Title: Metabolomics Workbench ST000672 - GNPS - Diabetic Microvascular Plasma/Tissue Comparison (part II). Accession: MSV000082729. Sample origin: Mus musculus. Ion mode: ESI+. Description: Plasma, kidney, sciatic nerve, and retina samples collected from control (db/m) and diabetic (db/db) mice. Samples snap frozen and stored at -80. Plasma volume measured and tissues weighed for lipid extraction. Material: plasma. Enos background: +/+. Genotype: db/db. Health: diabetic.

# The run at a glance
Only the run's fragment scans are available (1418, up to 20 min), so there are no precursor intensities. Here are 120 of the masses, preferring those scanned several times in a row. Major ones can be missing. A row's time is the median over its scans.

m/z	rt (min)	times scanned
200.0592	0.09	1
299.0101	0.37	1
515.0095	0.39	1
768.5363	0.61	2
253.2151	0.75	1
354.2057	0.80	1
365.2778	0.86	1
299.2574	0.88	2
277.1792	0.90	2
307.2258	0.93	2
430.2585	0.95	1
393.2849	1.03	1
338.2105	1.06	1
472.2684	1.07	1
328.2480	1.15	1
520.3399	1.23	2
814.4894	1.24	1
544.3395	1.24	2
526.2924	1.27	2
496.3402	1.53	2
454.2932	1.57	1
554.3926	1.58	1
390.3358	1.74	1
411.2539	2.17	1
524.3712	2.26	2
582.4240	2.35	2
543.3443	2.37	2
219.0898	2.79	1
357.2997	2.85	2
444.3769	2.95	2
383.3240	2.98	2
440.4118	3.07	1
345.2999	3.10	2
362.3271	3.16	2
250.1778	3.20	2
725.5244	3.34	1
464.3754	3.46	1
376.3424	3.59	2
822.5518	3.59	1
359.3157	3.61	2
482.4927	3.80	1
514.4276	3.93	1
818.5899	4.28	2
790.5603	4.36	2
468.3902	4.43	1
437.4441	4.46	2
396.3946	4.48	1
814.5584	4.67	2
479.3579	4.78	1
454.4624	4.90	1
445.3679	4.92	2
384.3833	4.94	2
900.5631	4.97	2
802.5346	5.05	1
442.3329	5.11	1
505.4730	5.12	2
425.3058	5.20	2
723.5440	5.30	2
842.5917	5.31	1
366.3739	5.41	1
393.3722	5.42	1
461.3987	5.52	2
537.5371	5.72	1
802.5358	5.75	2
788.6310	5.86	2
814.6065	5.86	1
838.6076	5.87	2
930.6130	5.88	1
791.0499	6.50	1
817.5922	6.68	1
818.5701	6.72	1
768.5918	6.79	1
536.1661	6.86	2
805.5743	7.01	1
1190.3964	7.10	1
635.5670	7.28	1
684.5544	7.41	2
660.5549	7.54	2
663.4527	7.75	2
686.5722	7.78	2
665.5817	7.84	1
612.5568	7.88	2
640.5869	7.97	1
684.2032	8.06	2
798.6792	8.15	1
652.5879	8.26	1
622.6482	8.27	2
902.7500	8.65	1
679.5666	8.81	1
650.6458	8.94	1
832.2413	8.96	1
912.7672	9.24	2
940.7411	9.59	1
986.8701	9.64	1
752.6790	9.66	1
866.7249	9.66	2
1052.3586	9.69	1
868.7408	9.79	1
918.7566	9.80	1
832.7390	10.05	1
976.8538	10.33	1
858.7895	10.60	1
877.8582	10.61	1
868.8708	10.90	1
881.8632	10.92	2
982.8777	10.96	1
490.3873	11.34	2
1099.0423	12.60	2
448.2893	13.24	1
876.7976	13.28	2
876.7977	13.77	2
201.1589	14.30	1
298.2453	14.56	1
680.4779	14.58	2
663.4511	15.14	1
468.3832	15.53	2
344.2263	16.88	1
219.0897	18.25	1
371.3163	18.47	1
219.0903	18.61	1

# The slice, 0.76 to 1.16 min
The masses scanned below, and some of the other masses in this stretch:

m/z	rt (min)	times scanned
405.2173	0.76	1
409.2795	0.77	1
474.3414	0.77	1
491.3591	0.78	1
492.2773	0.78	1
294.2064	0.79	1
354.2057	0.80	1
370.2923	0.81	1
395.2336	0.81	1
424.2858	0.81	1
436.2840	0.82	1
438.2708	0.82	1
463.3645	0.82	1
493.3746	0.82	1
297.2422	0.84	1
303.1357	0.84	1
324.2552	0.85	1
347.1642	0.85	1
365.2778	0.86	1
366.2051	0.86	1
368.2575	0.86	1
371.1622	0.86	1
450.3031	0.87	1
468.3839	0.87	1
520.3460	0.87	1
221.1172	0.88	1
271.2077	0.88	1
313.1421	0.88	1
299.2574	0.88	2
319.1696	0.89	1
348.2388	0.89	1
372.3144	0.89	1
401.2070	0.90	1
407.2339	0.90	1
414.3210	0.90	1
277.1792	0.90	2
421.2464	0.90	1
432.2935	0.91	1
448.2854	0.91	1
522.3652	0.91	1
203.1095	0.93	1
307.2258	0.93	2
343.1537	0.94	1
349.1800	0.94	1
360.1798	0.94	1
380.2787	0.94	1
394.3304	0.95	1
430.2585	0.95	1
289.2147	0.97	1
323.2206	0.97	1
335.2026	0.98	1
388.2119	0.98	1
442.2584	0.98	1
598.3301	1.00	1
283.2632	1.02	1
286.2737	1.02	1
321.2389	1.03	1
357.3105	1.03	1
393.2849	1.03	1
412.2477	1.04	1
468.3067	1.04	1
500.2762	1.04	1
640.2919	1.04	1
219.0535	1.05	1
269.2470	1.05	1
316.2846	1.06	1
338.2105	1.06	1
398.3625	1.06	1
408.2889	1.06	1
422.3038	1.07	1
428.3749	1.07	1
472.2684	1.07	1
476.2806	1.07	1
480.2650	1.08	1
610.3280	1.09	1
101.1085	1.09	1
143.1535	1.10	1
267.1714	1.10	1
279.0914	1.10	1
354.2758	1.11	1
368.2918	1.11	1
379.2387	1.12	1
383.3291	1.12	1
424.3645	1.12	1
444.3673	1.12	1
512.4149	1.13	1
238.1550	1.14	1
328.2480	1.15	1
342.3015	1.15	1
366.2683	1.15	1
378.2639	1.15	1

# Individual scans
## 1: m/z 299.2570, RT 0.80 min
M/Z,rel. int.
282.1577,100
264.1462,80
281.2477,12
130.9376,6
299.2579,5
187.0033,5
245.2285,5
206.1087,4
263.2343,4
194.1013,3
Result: Tentative composition C18H35O3+. This scan alone may not settle the call. Some main peaks are unassigned, so the spectrum may be mixed.

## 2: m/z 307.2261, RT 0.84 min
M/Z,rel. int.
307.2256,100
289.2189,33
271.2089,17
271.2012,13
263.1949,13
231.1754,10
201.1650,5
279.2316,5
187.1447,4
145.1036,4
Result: C19H31O3+; most likely C19H30O3 as [M+H]+. No structure assigned.

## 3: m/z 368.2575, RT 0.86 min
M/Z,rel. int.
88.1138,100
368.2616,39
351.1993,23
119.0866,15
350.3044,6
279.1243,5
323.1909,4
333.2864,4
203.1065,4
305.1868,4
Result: Tentative composition C22H35NNaO2+. Another ion of the same compound would help confirm this. Some main peaks are unassigned, so the spectrum may be mixed.

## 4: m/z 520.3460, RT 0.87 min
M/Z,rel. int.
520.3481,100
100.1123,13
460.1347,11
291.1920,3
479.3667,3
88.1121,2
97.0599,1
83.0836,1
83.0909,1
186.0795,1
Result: Small ions: 100.1123 C6H14N+, 88.1121 C5H14N+. No confident formula. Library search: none.

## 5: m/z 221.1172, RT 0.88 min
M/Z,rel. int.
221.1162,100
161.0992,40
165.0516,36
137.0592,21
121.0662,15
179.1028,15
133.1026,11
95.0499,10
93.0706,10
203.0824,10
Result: Small ions: 95.0499 C6H7O+, 93.0706 C7H9+. No confident formula. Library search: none.

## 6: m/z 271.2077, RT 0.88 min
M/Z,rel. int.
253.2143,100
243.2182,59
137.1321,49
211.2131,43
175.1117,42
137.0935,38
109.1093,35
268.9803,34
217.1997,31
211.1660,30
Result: Tentative composition C19H27O+. This scan alone may not settle the call.

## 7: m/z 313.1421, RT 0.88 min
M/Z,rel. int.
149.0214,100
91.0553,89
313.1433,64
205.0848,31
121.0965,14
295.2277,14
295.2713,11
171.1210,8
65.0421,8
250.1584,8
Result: Tentative composition C19H21O4+. This scan alone may not settle the call.

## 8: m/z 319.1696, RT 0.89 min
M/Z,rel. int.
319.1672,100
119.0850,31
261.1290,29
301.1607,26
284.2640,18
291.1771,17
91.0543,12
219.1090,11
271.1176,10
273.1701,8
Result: Losses from the precursor: H2O to 301.1607. Small ions: 119.0850 C9H11+, 91.0543 C7H7+. Commonly read as 91.0543 (benzyl or tropylium), though other structures fit. No confident formula. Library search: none.

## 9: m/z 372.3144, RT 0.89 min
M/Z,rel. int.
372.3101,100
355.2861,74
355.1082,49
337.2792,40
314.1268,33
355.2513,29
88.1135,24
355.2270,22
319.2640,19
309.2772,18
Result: Losses from the precursor: H2O + NH3 to 337.2792. No confident formula. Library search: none.

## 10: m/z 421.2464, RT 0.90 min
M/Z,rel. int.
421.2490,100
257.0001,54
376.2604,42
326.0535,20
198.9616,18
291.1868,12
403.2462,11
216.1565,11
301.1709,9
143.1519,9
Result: No confident formula. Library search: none.

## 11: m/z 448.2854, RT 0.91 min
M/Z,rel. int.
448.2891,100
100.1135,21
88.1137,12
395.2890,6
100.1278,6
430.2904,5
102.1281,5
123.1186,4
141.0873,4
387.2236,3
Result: Small ions: 102.1281 C6H16N+. No confident formula. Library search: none.

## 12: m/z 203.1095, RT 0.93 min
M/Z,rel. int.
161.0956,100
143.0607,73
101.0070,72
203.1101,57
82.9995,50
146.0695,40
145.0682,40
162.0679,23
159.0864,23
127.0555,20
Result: Small ions: 127.0555 C10H7+. No confident formula. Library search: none.

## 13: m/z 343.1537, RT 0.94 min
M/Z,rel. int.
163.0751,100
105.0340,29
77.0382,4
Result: [M+H]+ of C20H22O5; best candidate, uncertain: Di(propylene glycol) dibenzoate, CC(COCC(C)OC(=O)c1ccccc1)OC(=O)c1ccccc1. Class: Benzene and substituted derivatives.
Peaks:
  163.0751: C10H11O2+
  105.0340: C7H5O+
Chance of each structure for C20H22O5 [M+H]+:
  Di(propylene glycol) dibenzoate, CC(COCC(C)OC(=O)c1ccccc1)OC(=O)c1ccccc1 (69%)
  2-(2-benzoyloxypropoxy)propyl benzoate, CC(COC(=O)c1ccccc1)OCC(C)OC(=O)c1ccccc1 (9%)
  3-(3-benzoyloxypropoxy)propyl benzoate, O=C(OCCCOCCCOC(=O)c1ccccc1)c1ccccc1 (8%)
  2-(1-benzoyloxypropan-2-yloxy)propyl benzoate, CC(COC(=O)c1ccccc1)OC(C)COC(=O)c1ccccc1 (8%)
  other (6%)

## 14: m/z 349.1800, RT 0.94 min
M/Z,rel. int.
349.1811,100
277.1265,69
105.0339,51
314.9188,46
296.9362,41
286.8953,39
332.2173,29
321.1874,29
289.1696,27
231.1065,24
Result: No confident formula. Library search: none.

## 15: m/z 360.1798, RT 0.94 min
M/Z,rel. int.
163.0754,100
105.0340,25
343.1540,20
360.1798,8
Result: Comes out with scan 13, and the two masses fit one molecule, C20H22O5, as [M+H]+ there and [M+NH4]+ here. [M+NH4]+ of C20H22O5; a weak lead is Di(propylene glycol) dibenzoate, CC(COCC(C)OC(=O)c1ccccc1)OC(=O)c1ccccc1 or something close to it.
Peaks:
  360.1798: C20H26NO5+ precursor
  343.1540: C20H23O5+ (loss of NH3)
  163.0754: C10H11O2+
  105.0340: C7H5O+
Chance of each structure for C20H22O5 [M+NH4]+:
  Di(propylene glycol) dibenzoate, CC(COCC(C)OC(=O)c1ccccc1)OC(=O)c1ccccc1 (40%)
  3-(3-benzoyloxypropoxy)propyl benzoate, O=C(OCCCOCCCOC(=O)c1ccccc1)c1ccccc1 (8%)
  2-(2-benzoyloxypropoxy)propyl benzoate, CC(COC(=O)c1ccccc1)OCC(C)OC(=O)c1ccccc1 (4%)
  2-(1-benzoyloxypropan-2-yloxy)propyl benzoate, CC(COC(=O)c1ccccc1)OC(C)COC(=O)c1ccccc1 (3%)
  other (45%)

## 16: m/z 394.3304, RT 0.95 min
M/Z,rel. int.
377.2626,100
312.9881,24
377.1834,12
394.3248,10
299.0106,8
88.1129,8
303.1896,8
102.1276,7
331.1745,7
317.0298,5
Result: Small ions: 102.1276 C6H16N+, 88.1129 C5H14N+. No confident formula. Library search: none.

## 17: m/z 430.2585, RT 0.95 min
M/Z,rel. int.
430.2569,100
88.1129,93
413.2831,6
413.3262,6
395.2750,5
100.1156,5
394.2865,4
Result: Small ions: 88.1129 C5H14N+. Formula candidates: C25H36NO5+ 0.17. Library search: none.

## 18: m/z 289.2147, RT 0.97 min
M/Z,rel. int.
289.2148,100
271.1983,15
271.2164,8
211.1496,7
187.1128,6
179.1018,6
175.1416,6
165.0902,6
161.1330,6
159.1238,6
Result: No confident formula. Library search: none.

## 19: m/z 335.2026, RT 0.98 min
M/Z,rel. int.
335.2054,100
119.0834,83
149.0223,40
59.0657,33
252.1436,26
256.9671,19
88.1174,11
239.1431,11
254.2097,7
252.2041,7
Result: Tentative composition C18H32NaO2S+. Another ion of the same compound would help confirm this.

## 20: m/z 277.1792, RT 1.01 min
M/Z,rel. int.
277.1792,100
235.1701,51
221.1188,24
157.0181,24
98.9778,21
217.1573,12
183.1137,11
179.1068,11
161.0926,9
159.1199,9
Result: The ion is C17H25O3+. This scan alone may not settle the call.

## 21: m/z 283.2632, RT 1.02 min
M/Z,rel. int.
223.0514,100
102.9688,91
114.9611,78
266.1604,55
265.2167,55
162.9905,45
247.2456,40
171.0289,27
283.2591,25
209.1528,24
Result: Tentative composition C18H35O2+.

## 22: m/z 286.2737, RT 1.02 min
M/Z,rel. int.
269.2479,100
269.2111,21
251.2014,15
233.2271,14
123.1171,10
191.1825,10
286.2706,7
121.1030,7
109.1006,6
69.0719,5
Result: Tentative composition C17H36NO2+. Another ion of the same compound would help confirm this.
Peaks:
  269.2479: C17H33O2+ (loss of NH3)
  233.2271: C17H29+ (loss of 2 H2O + NH3)
  123.1171: C9H15+
  109.1006: C8H13+

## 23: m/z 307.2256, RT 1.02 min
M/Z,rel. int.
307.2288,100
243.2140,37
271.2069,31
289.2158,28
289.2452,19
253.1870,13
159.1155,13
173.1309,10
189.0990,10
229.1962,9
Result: Tentative composition C19H31O3+.

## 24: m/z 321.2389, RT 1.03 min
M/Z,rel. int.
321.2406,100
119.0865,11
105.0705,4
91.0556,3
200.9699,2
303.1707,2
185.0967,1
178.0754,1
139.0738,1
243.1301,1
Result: Tentative composition C18H34NaO3+. Another ion of the same compound would help confirm this.
Peaks:
  321.2406: C18H34NaO3+ precursor
  139.0738: C6H12NaO2+
  119.0865: C9H11+
  105.0705: C8H9+

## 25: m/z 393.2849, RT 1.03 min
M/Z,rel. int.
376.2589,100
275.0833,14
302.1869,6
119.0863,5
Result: [M+NH4]+ of C21H33N3O3; a weak lead is CC(C)(C)C(=O)Nc1cc(NC(=O)C(C)(C)C)cc(NC(=O)C(C)(C)C)c1 or something close to it. Class: Benzene and substituted derivatives.
Peaks:
  376.2589: C21H34N3O3+ (loss of NH3)
  119.0863: C9H11+
Chance of each structure for C21H33N3O3 [M+NH4]+:
  CC(C)(C)C(=O)Nc1cc(NC(=O)C(C)(C)C)cc(NC(=O)C(C)(C)C)c1 (37%)
  N-[3,5-bis(2-methylbutanoylamino)phenyl]-2-methylbutanamide, CCC(C)C(=O)Nc1cc(NC(=O)C(C)CC)cc(NC(=O)C(C)CC)c1 (5%)
  other (58%)

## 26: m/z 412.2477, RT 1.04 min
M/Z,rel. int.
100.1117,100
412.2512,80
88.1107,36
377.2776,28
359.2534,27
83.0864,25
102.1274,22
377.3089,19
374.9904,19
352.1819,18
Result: Small ions: 102.1274 C6H16N+, 100.1117 C6H14N+, 83.0864 C6H11+. No confident formula. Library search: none.

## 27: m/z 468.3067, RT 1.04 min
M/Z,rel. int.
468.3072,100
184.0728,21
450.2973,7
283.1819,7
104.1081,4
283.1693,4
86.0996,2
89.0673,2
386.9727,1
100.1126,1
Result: Fragments are those of a lysophosphatidylcholine. Mass fits LPC 14:0, C22H46NO7P, as [M+H]+. The spectrum gives chain length, not branching or attachment site.
Peaks:
  468.3072: C22H47NO7P+ precursor
  450.2973: C22H45NO6P+ (loss of H2O)
  283.1693: C12H28O5P+
  184.0728: C5H15NO4P+
  104.1081: C5H14NO+
  100.1126: C6H14N+

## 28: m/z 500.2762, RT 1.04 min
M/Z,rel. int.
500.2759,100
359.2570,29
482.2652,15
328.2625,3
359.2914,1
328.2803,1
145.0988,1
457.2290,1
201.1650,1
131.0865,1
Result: Fragments are those of a lysophosphatidylethanolamine. Mass fits LPE 20:5, C25H42NO7P, as [M+H]+.
Peaks:
  500.2759: C25H43NO7P+ precursor
  482.2652: C25H41NO6P+ (loss of H2O)
  359.2570: C23H35O3+
  201.1650: C15H21+
  131.0865: C10H11+

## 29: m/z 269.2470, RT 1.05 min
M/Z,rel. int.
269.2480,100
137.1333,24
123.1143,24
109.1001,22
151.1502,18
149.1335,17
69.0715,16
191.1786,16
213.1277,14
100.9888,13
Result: Tentative composition C17H33O2+.

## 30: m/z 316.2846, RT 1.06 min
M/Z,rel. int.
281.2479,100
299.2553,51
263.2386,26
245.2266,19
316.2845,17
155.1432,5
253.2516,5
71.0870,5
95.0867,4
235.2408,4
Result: C18H38NO3+; most likely C18H34O3 as [M+NH4]+. No structure assigned. Class: Fatty Acyls.
Peaks:
  316.2845: C18H38NO3+ precursor
  281.2479: C18H33O2+ (loss of H2O + NH3)
  263.2386: C18H31O+ (loss of 2 H2O + NH3)
  245.2266: C18H29+
  155.1432: C10H19O+
  95.0867: C7H11+
Chance of each structure for C18H34O3 [M+NH4]+:
  10-Oxooctadecanoic acid, CCCCCCCCC(=O)CCCCCCCCC(=O)O (19%)
  FA 18:1+1O, CCCCCCCCC1OC1CCCCCCCC(=O)O (13%)
  9-Oxooctadecanoic acid, CCCCCCCCCC(=O)CCCCCCCC(=O)O (10%)
  8-oxo-octadecanoic acid, CCCCCCCCCCC(=O)CCCCCCC(=O)O (3%)
  12-Oxooctadecanoic acid, CCCCCCC(=O)CCCCCCCCCCC(=O)O (3%)
  other (52%)

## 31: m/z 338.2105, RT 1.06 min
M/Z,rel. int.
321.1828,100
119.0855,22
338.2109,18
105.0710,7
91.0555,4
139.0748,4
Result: Small ions: 119.0855 C9H11+, 105.0710 C8H9+. No confident formula. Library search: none.

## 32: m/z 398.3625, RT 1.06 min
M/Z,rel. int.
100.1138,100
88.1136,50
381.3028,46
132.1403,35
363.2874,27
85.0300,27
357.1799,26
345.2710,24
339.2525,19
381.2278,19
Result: Tentative composition C24H48NO3+. This scan alone may not settle the call.

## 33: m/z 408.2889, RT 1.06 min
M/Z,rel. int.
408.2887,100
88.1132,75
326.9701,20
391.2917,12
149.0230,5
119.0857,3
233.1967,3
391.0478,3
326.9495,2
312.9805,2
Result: Small ions: 88.1132 C5H14N+. Formula candidates: C27H38NO2+ 0.25. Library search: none.

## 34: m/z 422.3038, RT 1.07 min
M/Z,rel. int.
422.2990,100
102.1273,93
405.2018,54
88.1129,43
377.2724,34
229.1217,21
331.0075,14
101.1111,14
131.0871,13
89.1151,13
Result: Small ions: 102.1273 C6H16N+, 88.1129 C5H14N+. No confident formula. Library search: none.

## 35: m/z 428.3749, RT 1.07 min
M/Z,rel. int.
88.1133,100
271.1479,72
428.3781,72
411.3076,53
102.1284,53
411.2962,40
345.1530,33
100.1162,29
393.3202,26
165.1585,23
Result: Small ions: 102.1284 C6H16N+, 88.1133 C5H14N+. No confident formula. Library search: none.

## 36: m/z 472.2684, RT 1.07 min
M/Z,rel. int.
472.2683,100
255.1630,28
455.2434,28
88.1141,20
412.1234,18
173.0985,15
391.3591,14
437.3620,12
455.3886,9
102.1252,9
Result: Losses from the precursor: NH3 to 455.2434. No confident formula. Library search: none.

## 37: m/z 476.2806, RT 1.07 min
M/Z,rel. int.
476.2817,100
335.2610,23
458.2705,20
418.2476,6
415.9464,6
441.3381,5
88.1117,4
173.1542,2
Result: Losses from the precursor: H2O to 458.2705. Formula candidates: C30H38NO4+ 0.86. Top candidate: [M+H]+ of C30H37NO4. If C30H38NO4+: peaks explained: 458.2705 C30H36NO3+, 173.1542 C10H21O2+, 88.1117 C5H14N+. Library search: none.

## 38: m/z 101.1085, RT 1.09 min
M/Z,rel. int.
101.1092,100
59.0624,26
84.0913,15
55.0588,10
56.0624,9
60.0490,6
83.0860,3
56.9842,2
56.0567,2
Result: Losses from the precursor: C3H6 to 59.0624. No confident formula. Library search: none.

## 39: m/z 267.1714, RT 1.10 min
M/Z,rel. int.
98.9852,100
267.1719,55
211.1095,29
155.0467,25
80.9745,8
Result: Best structure, with high confidence: Tributyl phosphate, CCCCOP(=O)(OCCCC)OCCCC (C12H27O4P, [M+H]+). Class: Organic phosphoric acids and derivatives.
Peaks:
  267.1719: C12H28O4P+ precursor
  211.1095: C8H20O4P+ (piece *OP(=O)(OCCCC)OCCCC)
  155.0467: C4H12O4P+
  98.9852: H4O4P+
  80.9745: H2O3P+
Chance of each structure for C12H27O4P [M+H]+:
  Tributyl phosphate, CCCCOP(=O)(OCCCC)OCCCC (92%)
  other (8%)

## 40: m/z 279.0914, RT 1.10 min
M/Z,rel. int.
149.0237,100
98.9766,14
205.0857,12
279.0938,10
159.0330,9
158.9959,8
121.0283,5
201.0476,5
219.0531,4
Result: The ion is C18H16OP+. Some main peaks are unassigned, so the spectrum may be mixed.

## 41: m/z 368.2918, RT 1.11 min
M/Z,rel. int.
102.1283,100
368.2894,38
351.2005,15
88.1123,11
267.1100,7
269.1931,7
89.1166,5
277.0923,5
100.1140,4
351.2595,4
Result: Small ions: 102.1283 C6H16N+, 88.1123 C5H14N+. No confident formula. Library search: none.

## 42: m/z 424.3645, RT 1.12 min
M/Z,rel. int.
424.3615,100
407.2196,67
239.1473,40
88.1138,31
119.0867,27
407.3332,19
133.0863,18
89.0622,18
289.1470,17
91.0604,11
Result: Tentative composition C22H50NO6+.

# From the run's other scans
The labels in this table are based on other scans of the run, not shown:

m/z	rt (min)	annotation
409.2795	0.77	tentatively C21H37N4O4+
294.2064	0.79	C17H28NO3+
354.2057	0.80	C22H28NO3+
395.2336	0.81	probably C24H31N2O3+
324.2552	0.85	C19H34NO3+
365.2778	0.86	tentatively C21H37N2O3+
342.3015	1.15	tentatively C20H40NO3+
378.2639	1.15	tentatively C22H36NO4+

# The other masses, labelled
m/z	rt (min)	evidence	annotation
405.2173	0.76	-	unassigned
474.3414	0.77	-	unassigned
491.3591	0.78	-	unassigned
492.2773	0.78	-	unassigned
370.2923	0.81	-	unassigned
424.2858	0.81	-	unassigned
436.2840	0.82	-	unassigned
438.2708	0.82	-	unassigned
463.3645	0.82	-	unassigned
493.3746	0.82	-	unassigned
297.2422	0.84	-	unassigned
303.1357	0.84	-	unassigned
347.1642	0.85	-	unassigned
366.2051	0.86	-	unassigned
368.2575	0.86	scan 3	tentatively C22H35NNaO2+ (the spectrum may be mixed)
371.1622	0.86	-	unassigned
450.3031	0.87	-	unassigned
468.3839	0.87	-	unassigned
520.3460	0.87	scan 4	unassigned
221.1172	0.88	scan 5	unassigned
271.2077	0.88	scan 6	tentatively C19H27O+
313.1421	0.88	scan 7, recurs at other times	tentatively C19H21O4+ (perhaps background, or a peak's tail)
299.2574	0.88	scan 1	tentatively C18H35O3+ (the spectrum may be mixed)
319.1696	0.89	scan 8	unassigned
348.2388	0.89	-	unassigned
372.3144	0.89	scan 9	unassigned
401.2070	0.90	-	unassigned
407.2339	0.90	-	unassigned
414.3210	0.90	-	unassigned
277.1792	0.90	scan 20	probably C17H25O3+
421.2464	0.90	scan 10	unassigned
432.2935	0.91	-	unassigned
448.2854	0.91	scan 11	unassigned
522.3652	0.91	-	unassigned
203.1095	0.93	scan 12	unassigned
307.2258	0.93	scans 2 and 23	probably C19H30O3 [M+H]+
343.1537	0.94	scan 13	tentatively Di(propylene glycol) dibenzoate, C20H22O5 [M+H]+, usually a lab contaminant
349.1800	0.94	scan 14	unassigned
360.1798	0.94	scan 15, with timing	probably [M+NH4]+ of the molecule that gives 343.1537 (tentatively Di(propylene glycol) dibenzoate), usually a lab contaminant
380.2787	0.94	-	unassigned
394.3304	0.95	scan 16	unassigned
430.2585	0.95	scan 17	unassigned
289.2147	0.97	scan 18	unassigned
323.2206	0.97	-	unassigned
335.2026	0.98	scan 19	tentatively C18H32NaO2S+
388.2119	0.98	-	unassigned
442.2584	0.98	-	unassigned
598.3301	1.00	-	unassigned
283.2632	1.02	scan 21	tentatively C18H35O2+
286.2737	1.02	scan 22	tentatively C17H36NO2+
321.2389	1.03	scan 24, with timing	probably [M+Na]+ of the molecule that gives 316.2846 (C18H34O3)
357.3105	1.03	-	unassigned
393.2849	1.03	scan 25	tentatively CC(C)(C)C(=O)Nc1cc(NC(=O)C(C)(C)C)cc(NC(=O)C(C)(C)C)c1 or an isomer, C21H33N3O3 [M+NH4]+, usually a lab contaminant
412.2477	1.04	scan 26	unassigned
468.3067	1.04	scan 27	LPC 14:0, C22H46NO7P [M+H]+
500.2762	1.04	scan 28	LPE 20:5, C25H42NO7P [M+H]+
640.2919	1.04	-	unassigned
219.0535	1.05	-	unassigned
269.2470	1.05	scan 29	tentatively C17H33O2+
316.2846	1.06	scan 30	probably C18H34O3 [M+NH4]+
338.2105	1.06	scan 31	unassigned
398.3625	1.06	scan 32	tentatively C24H48NO3+
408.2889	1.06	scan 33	unassigned
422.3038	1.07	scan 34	unassigned
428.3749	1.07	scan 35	unassigned
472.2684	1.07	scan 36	unassigned
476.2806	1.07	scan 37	unassigned
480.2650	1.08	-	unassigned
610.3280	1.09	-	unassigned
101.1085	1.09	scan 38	unassigned
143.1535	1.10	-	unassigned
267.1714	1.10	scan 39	Tributyl phosphate, C12H27O4P [M+H]+, usually a lab contaminant
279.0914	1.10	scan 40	probably C18H16OP+ (the spectrum may be mixed)
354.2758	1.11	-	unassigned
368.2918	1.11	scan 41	unassigned
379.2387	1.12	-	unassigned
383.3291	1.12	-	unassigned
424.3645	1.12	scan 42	tentatively C22H50NO6+
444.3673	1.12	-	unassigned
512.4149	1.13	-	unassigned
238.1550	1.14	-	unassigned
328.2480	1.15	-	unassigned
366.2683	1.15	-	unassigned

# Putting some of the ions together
- At 0.94 min, 2 masses probably come from one molecule, tentatively Di(propylene glycol) dibenzoate (C20H22O5), usually a lab contaminant: 343.1537 [M+H]+ and 360.1798 [M+NH4]+.
- At 1.06 min, 2 masses probably come from one molecule, C18H34O3: 316.2846 [M+NH4]+ and 321.2389 [M+Na]+.